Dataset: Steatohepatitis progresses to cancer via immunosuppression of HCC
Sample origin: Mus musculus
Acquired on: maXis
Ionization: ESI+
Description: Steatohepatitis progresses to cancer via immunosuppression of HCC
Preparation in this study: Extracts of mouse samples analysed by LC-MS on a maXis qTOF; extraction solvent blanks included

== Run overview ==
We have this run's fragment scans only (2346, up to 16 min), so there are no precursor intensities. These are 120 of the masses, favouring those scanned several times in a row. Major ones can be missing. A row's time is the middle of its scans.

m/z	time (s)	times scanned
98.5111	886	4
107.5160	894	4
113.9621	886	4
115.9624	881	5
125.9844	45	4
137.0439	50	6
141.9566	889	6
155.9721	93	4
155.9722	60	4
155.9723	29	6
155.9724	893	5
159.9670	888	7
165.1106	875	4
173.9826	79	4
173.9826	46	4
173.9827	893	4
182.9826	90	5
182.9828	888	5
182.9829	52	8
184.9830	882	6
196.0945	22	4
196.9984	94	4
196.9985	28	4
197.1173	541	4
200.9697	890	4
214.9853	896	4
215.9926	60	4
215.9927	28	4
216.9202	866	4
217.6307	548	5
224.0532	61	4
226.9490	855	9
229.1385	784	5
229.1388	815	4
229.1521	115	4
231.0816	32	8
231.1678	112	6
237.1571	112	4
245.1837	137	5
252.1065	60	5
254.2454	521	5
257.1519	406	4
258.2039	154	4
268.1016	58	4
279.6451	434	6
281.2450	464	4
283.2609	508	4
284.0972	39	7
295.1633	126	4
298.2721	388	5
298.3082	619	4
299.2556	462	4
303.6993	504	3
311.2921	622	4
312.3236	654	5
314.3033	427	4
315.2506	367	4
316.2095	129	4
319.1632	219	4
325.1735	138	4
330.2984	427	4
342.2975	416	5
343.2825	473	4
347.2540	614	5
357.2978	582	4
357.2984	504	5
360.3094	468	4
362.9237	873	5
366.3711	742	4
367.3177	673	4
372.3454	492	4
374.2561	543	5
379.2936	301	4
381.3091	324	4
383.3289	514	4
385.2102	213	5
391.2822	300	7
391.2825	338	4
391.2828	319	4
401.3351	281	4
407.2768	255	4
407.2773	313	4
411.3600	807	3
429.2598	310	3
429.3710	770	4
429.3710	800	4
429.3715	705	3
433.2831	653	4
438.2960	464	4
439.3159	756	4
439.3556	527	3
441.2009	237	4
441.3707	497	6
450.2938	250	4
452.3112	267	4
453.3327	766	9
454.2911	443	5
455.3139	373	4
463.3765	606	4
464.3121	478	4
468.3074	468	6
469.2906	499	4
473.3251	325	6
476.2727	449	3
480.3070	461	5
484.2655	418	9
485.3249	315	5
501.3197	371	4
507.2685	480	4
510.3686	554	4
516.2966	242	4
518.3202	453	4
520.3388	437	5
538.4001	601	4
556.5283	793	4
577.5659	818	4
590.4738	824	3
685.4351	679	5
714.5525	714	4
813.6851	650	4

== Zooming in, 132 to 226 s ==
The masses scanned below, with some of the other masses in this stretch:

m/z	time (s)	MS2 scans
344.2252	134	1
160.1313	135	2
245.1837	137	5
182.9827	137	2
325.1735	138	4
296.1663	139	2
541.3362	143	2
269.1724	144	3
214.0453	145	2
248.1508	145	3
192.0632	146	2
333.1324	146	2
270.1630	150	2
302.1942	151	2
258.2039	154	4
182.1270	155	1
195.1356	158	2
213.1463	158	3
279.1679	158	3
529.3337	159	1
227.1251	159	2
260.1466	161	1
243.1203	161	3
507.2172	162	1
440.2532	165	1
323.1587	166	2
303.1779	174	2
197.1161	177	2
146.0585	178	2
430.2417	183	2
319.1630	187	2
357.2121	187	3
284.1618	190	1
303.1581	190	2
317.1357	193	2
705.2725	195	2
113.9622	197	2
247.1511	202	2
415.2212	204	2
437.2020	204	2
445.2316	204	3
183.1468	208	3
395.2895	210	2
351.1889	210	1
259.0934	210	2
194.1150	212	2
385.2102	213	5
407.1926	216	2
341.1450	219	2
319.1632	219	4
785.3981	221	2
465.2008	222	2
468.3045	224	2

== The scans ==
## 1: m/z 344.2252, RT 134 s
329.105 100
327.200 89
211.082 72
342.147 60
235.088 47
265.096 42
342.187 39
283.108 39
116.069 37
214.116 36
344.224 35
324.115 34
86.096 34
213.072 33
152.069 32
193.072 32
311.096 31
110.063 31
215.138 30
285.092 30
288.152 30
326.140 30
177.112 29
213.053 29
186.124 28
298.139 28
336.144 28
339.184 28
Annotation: Best ion formula, uncertain: C14H34NO8+. A better scan would help confirm this. Much of the strong signal is not assigned to this ion.

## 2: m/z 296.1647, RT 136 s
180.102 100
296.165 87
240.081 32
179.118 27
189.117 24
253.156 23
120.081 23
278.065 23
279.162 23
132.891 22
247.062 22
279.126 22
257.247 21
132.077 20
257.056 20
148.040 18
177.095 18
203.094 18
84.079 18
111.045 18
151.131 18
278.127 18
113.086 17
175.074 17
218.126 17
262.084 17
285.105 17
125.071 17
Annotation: Neutral losses: HNCO to 253.156. Small ions: 84.079 C5H10N+. Formula: undetermined. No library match.

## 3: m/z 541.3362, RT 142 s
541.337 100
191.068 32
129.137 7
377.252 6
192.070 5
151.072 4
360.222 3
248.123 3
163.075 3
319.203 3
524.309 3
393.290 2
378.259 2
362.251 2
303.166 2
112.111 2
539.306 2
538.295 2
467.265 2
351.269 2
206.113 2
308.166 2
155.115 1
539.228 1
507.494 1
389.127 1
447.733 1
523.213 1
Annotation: Likely formula C30H44N4O5 ([M+H]+, ion C30H45N4O5+). Confidence 0.91.
Fragment ions: 112.111: C7H14N+ | 129.137: C7H17N2+ | 151.072: C7H9N3O+• | 155.115: C8H15N2O+ | 163.075: C10H11O2+ | 191.068: C11H11O3+ | 248.123: C9H18N3O5+ | 303.166: C17H23N2O3+ | 319.203: C23H27O+ | 360.222: C20H30N3O3+ | 378.259: C22H36NO4+ | 524.309: C30H42N3O5+ loss of NH3 | 541.337: C30H45N4O5+ (precursor)

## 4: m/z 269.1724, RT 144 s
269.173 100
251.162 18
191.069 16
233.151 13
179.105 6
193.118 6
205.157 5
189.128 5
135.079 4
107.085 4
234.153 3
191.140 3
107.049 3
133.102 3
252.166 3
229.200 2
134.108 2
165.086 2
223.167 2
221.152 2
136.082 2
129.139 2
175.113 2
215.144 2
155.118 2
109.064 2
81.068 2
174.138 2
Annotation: Likely formula C15H24O4 ([M+H]+, ion C15H25O4+). Confidence 0.92.
Fragment ions: 81.068: C6H9+ | 107.049: C7H7O+ | 107.085: C8H11+ | 109.064: C7H9O+ | 134.108: C10H14+• | 135.079: C9H11O+ | 179.105: C11H15O2+ loss of C4H10O2 | 191.140: C13H19O+ loss of C2H6O3 | 205.157: C14H21O+ loss of CH2O2 + H2O | 221.152: C14H21O2+ loss of CH4O2 | 223.167: C14H23O2+ loss of CH2O2 | 233.151: C15H21O2+ loss of 2 H2O | 251.162: C15H23O3+ loss of H2O | 269.173: C15H25O4+ (precursor)

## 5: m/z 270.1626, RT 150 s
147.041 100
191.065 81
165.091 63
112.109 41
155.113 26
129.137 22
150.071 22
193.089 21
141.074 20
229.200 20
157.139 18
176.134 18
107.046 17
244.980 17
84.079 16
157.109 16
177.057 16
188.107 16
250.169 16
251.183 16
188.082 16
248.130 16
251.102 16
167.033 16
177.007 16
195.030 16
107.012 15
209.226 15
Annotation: Small ions: 129.137 C7H17N2+. Formula: undetermined. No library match.

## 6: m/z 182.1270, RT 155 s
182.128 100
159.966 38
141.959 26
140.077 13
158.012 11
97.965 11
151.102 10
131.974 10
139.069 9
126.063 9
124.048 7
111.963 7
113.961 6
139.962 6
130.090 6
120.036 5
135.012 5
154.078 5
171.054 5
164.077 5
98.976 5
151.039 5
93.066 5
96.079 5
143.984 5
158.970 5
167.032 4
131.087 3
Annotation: Best ion formula, uncertain: C9H16N3O+. The call may need more than this one scan. Much of the strong signal is not assigned to this ion.

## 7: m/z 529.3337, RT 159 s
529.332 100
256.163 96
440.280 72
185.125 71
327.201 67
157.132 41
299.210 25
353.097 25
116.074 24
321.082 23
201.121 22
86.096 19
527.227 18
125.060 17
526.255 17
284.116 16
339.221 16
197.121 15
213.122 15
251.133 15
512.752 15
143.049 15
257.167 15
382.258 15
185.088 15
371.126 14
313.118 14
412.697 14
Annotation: Small ions: 157.132 C8H17N2O+, 86.096 C5H12N+. Formula: undetermined. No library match.

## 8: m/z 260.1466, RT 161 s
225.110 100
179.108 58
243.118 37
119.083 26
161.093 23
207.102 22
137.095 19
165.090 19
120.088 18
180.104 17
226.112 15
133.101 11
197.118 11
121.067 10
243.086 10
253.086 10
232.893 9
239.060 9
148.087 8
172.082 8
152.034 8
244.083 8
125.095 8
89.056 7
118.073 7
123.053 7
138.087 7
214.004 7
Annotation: Best ion formula, uncertain: C12H22NO5+.

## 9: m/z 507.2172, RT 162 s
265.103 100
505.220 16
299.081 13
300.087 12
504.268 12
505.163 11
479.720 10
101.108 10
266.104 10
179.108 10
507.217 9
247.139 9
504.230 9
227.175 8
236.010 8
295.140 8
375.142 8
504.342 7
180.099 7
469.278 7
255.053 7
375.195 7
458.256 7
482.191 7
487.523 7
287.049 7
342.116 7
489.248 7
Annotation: Likely formula C12H18O5 ([2M+Na]+, ion C24H36NaO10+). Another ion of the same compound would help confirm this. Confidence 0.91.
Fragment ions: 287.049: C13H12NaO6+ | 507.217: C24H36NaO10+ (precursor)

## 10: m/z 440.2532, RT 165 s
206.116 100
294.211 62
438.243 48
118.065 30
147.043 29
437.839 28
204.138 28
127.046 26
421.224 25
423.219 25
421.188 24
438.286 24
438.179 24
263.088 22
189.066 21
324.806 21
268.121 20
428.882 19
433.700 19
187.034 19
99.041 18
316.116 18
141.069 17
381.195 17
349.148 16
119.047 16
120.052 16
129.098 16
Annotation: Small ions: 141.069 C11H9+, 118.065 C8H8N+. Formula: undetermined. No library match.

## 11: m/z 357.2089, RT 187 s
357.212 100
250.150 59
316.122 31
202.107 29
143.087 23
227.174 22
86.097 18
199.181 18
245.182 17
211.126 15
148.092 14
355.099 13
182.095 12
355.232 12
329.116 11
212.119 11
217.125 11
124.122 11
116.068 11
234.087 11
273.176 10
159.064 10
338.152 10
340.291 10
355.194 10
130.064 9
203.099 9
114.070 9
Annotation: Small ions: 130.064 C9H8N+, 86.097 C5H12N+. Formula: undetermined. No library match.

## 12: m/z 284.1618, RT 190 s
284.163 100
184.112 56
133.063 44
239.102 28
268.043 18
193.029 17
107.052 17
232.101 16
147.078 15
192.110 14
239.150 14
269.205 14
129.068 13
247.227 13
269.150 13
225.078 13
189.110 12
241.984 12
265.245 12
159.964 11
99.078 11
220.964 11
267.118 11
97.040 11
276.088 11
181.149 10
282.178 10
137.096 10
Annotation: Neutral losses: C2H7N to 239.102. Small ions: 129.068 C10H9+. Formula: undetermined. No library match.

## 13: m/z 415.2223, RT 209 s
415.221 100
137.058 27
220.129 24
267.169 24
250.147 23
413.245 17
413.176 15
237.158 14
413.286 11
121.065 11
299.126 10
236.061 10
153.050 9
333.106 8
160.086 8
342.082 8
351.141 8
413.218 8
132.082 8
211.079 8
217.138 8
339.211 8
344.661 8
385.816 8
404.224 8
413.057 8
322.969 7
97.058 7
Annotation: Best ion formula, uncertain: C23H31N2O5+. A better scan would help confirm this.

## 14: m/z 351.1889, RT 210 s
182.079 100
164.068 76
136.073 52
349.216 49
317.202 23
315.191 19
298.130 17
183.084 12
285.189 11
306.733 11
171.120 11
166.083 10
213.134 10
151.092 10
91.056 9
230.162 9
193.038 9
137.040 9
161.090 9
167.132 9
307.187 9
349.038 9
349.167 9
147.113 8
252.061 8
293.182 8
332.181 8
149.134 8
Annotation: Best ion formula, uncertain: C18H27N2O5+. A better scan would help confirm this.

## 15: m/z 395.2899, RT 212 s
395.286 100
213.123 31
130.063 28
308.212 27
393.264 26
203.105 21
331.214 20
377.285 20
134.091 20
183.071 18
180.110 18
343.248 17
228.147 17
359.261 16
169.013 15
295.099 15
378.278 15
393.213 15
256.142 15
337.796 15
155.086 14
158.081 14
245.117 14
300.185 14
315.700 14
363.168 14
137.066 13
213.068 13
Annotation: Best ion formula, uncertain: C22H39N2O4+. A better scan would help confirm this.

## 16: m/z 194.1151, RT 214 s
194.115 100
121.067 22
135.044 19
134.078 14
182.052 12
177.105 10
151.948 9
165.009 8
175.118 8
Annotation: The ion is C11H16NO2+. A better scan would help confirm this.

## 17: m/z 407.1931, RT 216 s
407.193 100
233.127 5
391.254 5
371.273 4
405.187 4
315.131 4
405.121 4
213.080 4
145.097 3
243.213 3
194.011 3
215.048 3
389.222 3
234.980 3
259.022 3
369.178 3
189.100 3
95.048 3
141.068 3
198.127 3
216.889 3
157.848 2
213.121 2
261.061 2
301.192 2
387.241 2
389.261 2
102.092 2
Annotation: The ion is C22H28N2NaO4+. Another ion of the same compound would help confirm this.

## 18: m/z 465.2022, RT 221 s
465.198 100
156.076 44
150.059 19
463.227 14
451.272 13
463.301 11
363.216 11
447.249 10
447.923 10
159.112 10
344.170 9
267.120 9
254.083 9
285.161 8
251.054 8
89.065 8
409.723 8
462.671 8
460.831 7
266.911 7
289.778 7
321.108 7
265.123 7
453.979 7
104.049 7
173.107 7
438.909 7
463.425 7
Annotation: Small ions: 104.049 C7H6N+. Formula: undetermined. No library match.

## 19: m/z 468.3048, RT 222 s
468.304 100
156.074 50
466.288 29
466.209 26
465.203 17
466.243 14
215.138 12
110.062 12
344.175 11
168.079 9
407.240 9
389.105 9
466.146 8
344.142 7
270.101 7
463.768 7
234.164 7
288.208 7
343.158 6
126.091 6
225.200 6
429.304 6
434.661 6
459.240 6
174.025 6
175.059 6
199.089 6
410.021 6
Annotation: Best ion formula, uncertain: C24H42N3O6+. A better scan would help confirm this.

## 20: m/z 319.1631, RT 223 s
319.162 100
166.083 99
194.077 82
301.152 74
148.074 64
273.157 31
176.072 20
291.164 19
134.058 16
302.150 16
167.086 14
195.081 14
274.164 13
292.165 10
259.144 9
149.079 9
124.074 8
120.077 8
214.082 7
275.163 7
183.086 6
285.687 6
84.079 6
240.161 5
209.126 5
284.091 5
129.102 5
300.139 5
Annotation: Best ion formula, uncertain: C17H23N2O4+. A better scan would help confirm this.

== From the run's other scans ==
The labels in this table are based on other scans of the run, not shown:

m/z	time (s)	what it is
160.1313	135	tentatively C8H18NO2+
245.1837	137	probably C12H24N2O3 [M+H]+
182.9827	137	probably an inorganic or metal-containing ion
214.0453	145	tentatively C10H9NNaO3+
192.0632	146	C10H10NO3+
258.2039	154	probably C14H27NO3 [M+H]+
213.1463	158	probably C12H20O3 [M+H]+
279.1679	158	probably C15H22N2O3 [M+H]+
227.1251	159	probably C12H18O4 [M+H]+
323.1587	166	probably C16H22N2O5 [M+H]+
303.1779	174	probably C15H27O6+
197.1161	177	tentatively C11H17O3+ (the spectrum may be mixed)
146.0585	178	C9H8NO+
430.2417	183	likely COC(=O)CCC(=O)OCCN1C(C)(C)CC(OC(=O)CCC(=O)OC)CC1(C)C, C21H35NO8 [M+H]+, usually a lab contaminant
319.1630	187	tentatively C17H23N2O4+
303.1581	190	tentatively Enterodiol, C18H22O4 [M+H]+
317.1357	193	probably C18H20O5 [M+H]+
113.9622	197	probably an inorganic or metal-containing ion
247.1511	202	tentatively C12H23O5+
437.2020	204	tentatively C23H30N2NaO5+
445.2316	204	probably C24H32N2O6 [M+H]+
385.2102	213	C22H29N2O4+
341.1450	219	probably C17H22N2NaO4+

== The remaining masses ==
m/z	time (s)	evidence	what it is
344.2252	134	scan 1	tentatively C14H34NO8+ (the spectrum may be mixed)
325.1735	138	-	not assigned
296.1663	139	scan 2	not assigned
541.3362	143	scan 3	probably C30H44N4O5 [M+H]+
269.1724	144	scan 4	probably C15H24O4 [M+H]+
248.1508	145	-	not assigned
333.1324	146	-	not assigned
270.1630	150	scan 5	not assigned
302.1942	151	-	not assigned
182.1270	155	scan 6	tentatively C9H16N3O+ (the spectrum may be mixed)
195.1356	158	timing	probably [M+H-H2O]+ of the molecule that gives 213.1463 (C12H20O3)
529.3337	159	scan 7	not assigned
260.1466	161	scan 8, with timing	probably [M+NH4]+ of the molecule that gives 507.2172 (C12H18O5)
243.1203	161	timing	probably [M+H]+ of the molecule that gives 507.2172 (C12H18O5)
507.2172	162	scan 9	probably C12H18O5 [2M+Na]+
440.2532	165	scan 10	not assigned
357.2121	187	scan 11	not assigned
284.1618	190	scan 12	not assigned
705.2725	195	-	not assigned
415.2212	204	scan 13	tentatively C23H31N2O5+
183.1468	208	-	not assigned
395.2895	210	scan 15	tentatively C22H39N2O4+
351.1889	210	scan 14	tentatively C18H27N2O5+
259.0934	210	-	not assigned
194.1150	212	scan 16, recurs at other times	probably C11H16NO2+ (perhaps background, or a peak's tail)
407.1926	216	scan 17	probably C22H28N2NaO4+
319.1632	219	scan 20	tentatively C17H23N2O4+
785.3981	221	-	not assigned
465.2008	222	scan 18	not assigned
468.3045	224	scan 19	tentatively C24H42N3O6+

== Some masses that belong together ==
- At 158 s, 2 masses probably come from one molecule, C12H20O3: 213.1463 [M+H]+ and 195.1356 [M+H-H2O]+.
- At 162 s, 3 masses probably come from one molecule, C12H18O5: 507.2172 [2M+Na]+, 243.1203 [M+H]+ and 260.1466 [M+NH4]+.